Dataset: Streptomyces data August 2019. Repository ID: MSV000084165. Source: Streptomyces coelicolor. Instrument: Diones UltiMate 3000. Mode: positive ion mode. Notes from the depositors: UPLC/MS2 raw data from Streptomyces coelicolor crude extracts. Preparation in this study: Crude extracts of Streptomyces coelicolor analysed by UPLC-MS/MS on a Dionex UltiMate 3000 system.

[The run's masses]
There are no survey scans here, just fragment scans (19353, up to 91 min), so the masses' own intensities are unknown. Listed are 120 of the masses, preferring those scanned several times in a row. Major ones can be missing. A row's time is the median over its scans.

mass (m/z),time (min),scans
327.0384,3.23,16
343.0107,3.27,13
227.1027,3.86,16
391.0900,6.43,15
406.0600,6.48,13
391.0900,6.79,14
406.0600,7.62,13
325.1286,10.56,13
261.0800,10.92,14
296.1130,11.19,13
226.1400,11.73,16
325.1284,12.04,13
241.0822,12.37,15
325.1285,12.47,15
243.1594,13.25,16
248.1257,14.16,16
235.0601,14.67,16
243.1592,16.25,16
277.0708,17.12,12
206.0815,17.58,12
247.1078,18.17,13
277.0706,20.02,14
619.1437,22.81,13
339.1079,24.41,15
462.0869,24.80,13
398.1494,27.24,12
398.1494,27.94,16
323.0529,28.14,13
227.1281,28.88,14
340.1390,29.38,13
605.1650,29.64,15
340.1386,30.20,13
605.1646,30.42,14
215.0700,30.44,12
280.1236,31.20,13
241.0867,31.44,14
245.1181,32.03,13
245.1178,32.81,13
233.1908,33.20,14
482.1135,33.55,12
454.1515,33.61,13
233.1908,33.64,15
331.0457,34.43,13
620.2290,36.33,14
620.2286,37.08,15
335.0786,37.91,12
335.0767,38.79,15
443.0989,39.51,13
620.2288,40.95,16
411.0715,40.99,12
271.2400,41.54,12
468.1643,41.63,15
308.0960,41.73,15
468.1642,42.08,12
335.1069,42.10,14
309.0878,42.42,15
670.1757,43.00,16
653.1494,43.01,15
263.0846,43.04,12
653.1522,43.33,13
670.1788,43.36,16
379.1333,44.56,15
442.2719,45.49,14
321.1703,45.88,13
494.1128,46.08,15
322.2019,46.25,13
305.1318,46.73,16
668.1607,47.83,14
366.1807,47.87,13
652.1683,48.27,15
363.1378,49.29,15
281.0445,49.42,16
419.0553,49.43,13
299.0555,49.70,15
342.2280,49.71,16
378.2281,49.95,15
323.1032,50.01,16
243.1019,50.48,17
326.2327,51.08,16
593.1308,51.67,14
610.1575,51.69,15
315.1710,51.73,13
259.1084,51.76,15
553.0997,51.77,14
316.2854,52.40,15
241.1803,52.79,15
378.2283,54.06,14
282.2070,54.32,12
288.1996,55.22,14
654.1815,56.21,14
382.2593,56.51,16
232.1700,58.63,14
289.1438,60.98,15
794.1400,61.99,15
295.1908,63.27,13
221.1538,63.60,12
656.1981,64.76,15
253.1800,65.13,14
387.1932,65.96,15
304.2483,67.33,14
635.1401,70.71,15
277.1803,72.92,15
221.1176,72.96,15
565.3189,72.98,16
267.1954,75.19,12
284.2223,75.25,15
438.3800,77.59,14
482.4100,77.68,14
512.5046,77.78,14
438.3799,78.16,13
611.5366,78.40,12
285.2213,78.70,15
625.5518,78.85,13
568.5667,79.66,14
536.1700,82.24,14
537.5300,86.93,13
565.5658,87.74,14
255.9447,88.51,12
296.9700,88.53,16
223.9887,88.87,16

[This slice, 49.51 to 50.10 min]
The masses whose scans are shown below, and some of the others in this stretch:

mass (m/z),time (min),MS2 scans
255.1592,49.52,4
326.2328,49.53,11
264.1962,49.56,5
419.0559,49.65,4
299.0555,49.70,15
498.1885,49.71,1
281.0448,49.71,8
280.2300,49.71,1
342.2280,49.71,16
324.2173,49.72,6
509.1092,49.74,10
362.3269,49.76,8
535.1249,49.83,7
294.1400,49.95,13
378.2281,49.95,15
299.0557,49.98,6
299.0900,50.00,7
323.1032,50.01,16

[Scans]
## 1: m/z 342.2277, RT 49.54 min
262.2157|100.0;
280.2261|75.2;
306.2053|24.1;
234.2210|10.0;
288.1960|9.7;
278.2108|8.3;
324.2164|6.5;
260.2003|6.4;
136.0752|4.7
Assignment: Ion C18H32NO5+, likely [M+H]+ of C18H31NO5; structure open. Confidence 0.94.
Peaks: 136.0752: C8H10NO+; 234.2210: C16H28N+; 260.2003: C17H26NO+; 262.2157: C17H28NO+ (loss of CH4O4); 278.2108: C17H28NO2+ (loss of CH2O2 + H2O); 280.2261: C17H30NO2+ (loss of CH2O3); 288.1960: C18H26NO2+ (loss of 3 H2O); 306.2053: C18H28NO3+ (loss of 2 H2O); 324.2164: C18H30NO4+ (loss of H2O)

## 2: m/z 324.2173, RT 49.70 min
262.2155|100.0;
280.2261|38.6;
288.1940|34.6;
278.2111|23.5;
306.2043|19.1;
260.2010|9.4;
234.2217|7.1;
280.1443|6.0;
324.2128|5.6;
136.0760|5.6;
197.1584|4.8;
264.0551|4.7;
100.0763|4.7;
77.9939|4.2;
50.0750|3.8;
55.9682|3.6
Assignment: Appears at about the same time as scan 1, and the two masses fit one molecule, C18H31NO5, as [M+H]+ there and [M+H-H2O]+ here. So this ion is probably C18H30NO4+.
Peaks: 100.0763: C5H10NO+; 136.0760: C8H10NO+; 234.2217: C16H28N+ (loss of C2H2O4); 260.2010: C17H26NO+ (loss of CH2O2 + H2O); 262.2155: C17H28NO+ (loss of CH2O3); 278.2111: C17H28NO2+ (loss of CH2O2); 280.2261: C17H30NO2+ (loss of CO2); 288.1940: C18H26NO2+ (loss of 2 H2O); 306.2043: C18H28NO3+ (loss of H2O); 324.2128: C18H30NO4+ precursor

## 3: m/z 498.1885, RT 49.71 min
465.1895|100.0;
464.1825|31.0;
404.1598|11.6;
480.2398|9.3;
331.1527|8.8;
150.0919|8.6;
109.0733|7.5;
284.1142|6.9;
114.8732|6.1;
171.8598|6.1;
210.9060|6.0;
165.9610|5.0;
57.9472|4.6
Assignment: Tentative formulas, best first: C20H33N3NaO8S+, score 0.11. By mass alone: 150.0919 C9H12NO+.

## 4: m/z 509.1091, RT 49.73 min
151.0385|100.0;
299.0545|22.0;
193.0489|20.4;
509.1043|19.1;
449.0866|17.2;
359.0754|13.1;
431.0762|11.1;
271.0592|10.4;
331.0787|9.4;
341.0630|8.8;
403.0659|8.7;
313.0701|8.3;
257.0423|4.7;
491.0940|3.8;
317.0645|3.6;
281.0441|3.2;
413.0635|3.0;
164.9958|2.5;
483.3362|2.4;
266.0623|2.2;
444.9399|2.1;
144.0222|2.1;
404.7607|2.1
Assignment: Best ion formula, uncertain: C26H21O11+. Confidence 0.51.
Peaks: 151.0385: C8H7O3+; 193.0489: C10H9O4+; 271.0592: C15H11O5+; 299.0545: C16H11O6+; 313.0701: C17H13O6+; 359.0754: C18H15O8+; 403.0659: C19H15O10+; 431.0762: C24H15O8+ (loss of C2H6O3); 449.0866: C24H17O9+ (loss of C2H4O2); 509.1043: C26H21O11+ precursor

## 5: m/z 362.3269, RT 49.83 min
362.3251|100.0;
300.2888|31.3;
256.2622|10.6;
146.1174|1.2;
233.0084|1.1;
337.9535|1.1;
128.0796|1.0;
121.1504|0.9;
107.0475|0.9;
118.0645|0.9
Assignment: Best ion formula, uncertain: C20H44NO4+. This scan alone may not settle the call. Confidence 0.86.
Structure candidates for C20H43NO4 [M+H]+, most likely first: 0.13 CCCCCCCCCCCCN(CCOCCO)CCOCCO; 0.87 other
Peaks: 256.2622: C16H34NO+; 300.2888: C18H38NO2+ (loss of C2H6O2); 362.3251: C20H44NO4+ precursor

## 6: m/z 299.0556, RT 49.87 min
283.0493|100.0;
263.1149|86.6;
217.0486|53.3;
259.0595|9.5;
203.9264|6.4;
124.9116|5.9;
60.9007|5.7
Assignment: Best ion formula, uncertain: C16H11O6+. This ion alone may not settle the call. Some main peaks are unassigned, so the spectrum may be mixed.

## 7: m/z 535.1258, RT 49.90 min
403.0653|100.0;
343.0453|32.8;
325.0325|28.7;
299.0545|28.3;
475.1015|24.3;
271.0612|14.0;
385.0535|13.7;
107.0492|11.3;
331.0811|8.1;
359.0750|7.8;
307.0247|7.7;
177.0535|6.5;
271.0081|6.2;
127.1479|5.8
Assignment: Tentative formulas, best first: C28H23O11+, score 0.17. Neutral losses: C2H4O2 to 475.1015. By mass alone: 127.1479 C9H19+, 107.0492 C7H7O+.

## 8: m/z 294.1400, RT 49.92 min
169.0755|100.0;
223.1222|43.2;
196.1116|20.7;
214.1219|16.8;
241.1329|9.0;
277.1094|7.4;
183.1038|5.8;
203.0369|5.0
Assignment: Tentative formulas, best first: C18H17FN3+, score 0.09.

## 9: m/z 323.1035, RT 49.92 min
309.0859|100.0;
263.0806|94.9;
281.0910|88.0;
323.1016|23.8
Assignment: [M+H]+ of C18H14N2O4; best candidate, uncertain: COC(=O)c1cc2c([nH]c3ccccc32)c(-c2ccc(CO)o2)n1. Confidence 0.64.
Structure candidates for C18H14N2O4 [M+H]+, most likely first: 0.64 COC(=O)c1cc2c([nH]c3ccccc32)c(-c2ccc(CO)o2)n1; 0.36 other
Peaks: 263.0806: C16H11N2O2+ (loss of C2H4O2); 281.0910: C16H13N2O3+ (loss of C2H2O); 309.0859: C17H13N2O4+ (loss of CH2); 323.1016: C18H15N2O4+ precursor

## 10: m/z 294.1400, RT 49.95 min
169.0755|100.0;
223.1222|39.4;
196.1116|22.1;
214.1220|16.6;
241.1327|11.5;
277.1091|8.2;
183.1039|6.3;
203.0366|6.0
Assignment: Tentative formulas, best first: C18H17FN3+, score 0.09.

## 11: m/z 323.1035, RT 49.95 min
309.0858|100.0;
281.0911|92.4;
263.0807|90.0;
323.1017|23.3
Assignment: [M+H]+ of C18H14N2O4; best candidate, uncertain: COC(=O)c1cc2c([nH]c3ccccc32)c(-c2ccc(CO)o2)n1. Confidence 0.64.
Structure candidates for C18H14N2O4 [M+H]+, most likely first: 0.64 COC(=O)c1cc2c([nH]c3ccccc32)c(-c2ccc(CO)o2)n1; 0.36 other
Peaks: 263.0807: C16H11N2O2+ (loss of C2H4O2); 281.0911: C16H13N2O3+ (loss of C2H2O); 309.0858: C17H13N2O4+ (loss of CH2); 323.1017: C18H15N2O4+ precursor

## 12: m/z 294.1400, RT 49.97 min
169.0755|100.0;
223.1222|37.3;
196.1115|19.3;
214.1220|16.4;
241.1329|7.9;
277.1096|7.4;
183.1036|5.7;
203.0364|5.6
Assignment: Tentative formulas, best first: C18H17FN3+, score 0.12.

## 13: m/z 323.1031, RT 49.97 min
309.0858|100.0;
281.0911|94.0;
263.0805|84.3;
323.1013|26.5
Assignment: [M+H]+ of C18H14N2O4; best candidate, uncertain: COC(=O)c1cc2c([nH]c3ccccc32)c(-c2ccc(CO)o2)n1. Confidence 0.64.
Structure candidates for C18H14N2O4 [M+H]+, most likely first: 0.64 COC(=O)c1cc2c([nH]c3ccccc32)c(-c2ccc(CO)o2)n1; 0.36 other
Peaks: 263.0805: C16H11N2O2+ (loss of C2H4O2); 281.0911: C16H13N2O3+ (loss of C2H2O); 309.0858: C17H13N2O4+ (loss of CH2); 323.1013: C18H15N2O4+ precursor

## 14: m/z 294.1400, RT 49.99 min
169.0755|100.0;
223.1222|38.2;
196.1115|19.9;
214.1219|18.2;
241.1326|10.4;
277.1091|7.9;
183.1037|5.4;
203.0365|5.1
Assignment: Tentative formulas, best first: C18H17FN3+, score 0.09.

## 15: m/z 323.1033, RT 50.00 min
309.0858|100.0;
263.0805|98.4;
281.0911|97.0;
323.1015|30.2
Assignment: [M+H]+ of C18H14N2O4; best candidate, uncertain: COC(=O)c1cc2c([nH]c3ccccc32)c(-c2ccc(CO)o2)n1. Confidence 0.64.
Structure candidates for C18H14N2O4 [M+H]+, most likely first: 0.64 COC(=O)c1cc2c([nH]c3ccccc32)c(-c2ccc(CO)o2)n1; 0.36 other
Peaks: 263.0805: C16H11N2O2+ (loss of C2H4O2); 281.0911: C16H13N2O3+ (loss of C2H2O); 309.0858: C17H13N2O4+ (loss of CH2); 323.1015: C18H15N2O4+ precursor

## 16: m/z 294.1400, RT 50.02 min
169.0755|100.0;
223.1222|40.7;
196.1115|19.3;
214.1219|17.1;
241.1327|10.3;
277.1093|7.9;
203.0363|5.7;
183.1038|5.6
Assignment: Tentative formulas, best first: C18H17FN3+, score 0.09.

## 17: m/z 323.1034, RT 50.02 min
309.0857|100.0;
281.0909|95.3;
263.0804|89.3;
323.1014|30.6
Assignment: [M+H]+ of C18H14N2O4; best candidate, uncertain: COC(=O)c1cc2c([nH]c3ccccc32)c(-c2ccc(CO)o2)n1. Confidence 0.64.
Structure candidates for C18H14N2O4 [M+H]+, most likely first: 0.64 COC(=O)c1cc2c([nH]c3ccccc32)c(-c2ccc(CO)o2)n1; 0.36 other
Peaks: 263.0804: C16H11N2O2+ (loss of C2H4O2); 281.0909: C16H13N2O3+ (loss of C2H2O); 309.0857: C17H13N2O4+ (loss of CH2); 323.1014: C18H15N2O4+ precursor

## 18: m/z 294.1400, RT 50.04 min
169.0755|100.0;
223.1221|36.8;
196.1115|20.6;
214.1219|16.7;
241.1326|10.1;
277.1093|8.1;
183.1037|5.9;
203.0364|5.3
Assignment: Tentative formulas, best first: C18H17FN3+, score 0.09.

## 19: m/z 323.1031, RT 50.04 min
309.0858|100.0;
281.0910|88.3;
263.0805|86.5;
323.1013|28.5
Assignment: [M+H]+ of C18H14N2O4; best candidate, uncertain: COC(=O)c1cc2c([nH]c3ccccc32)c(-c2ccc(CO)o2)n1. Confidence 0.64.
Structure candidates for C18H14N2O4 [M+H]+, most likely first: 0.64 COC(=O)c1cc2c([nH]c3ccccc32)c(-c2ccc(CO)o2)n1; 0.36 other
Peaks: 263.0805: C16H11N2O2+ (loss of C2H4O2); 281.0910: C16H13N2O3+ (loss of C2H2O); 309.0858: C17H13N2O4+ (loss of CH2); 323.1013: C18H15N2O4+ precursor

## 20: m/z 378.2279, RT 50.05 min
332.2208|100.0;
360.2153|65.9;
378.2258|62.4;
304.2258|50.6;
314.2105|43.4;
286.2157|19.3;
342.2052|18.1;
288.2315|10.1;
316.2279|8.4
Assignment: Ion C21H32NO5+, likely [M+H]+ of C21H31NO5; structure open. Confidence 0.89.
Peaks: 286.2157: C19H28NO+ (loss of C2H4O4); 288.2315: C19H30NO+ (loss of C2H2O4); 304.2258: C19H30NO2+ (loss of C2H2O3); 314.2105: C20H28NO2+ (loss of CH2O2 + H2O); 316.2279: C20H30NO2+ (loss of CH2O3); 332.2208: C20H30NO3+ (loss of CH2O2); 342.2052: C21H28NO3+ (loss of 2 H2O); 360.2153: C21H30NO4+ (loss of H2O); 378.2258: C21H32NO5+ precursor

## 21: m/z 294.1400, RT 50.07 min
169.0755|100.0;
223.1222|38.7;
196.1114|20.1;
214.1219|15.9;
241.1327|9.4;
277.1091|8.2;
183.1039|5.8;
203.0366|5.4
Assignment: Tentative formulas, best first: C18H17FN3+, score 0.09.

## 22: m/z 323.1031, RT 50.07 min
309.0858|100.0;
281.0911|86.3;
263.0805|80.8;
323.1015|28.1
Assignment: [M+H]+ of C18H14N2O4; best candidate, uncertain: COC(=O)c1cc2c([nH]c3ccccc32)c(-c2ccc(CO)o2)n1. Confidence 0.64.
Structure candidates for C18H14N2O4 [M+H]+, most likely first: 0.64 COC(=O)c1cc2c([nH]c3ccccc32)c(-c2ccc(CO)o2)n1; 0.36 other
Peaks: 263.0805: C16H11N2O2+ (loss of C2H4O2); 281.0911: C16H13N2O3+ (loss of C2H2O); 309.0858: C17H13N2O4+ (loss of CH2); 323.1015: C18H15N2O4+ precursor

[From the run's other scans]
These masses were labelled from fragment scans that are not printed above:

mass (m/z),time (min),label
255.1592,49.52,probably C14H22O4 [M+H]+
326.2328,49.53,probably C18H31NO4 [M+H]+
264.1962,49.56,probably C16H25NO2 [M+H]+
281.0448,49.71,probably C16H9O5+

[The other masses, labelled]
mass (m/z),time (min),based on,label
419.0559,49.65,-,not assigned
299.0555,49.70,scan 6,tentatively C16H11O6+ (the spectrum may be mixed)
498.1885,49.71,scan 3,not assigned
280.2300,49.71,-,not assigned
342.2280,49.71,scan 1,probably C18H31NO5 [M+H]+
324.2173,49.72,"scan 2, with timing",probably [M+H-H2O]+ of the molecule that gives 342.2280 (C18H31NO5)
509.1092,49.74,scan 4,tentatively C26H21O11+
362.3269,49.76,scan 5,tentatively C20H44NO4+
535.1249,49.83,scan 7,not assigned
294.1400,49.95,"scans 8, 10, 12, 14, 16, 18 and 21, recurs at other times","not assigned (perhaps background, or a peak's tail)"
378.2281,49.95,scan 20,probably C21H31NO5 [M+H]+
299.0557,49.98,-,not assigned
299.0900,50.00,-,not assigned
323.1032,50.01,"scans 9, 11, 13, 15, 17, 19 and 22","tentatively COC(=O)c1cc2c([nH]c3ccccc32)c(-c2ccc(CO)o2)n1, C18H14N2O4 [M+H]+"

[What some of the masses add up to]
- At 49.71 min, 2 masses probably come from one molecule, C18H31NO5: 342.2280 [M+H]+ and 324.2173 [M+H-H2O]+.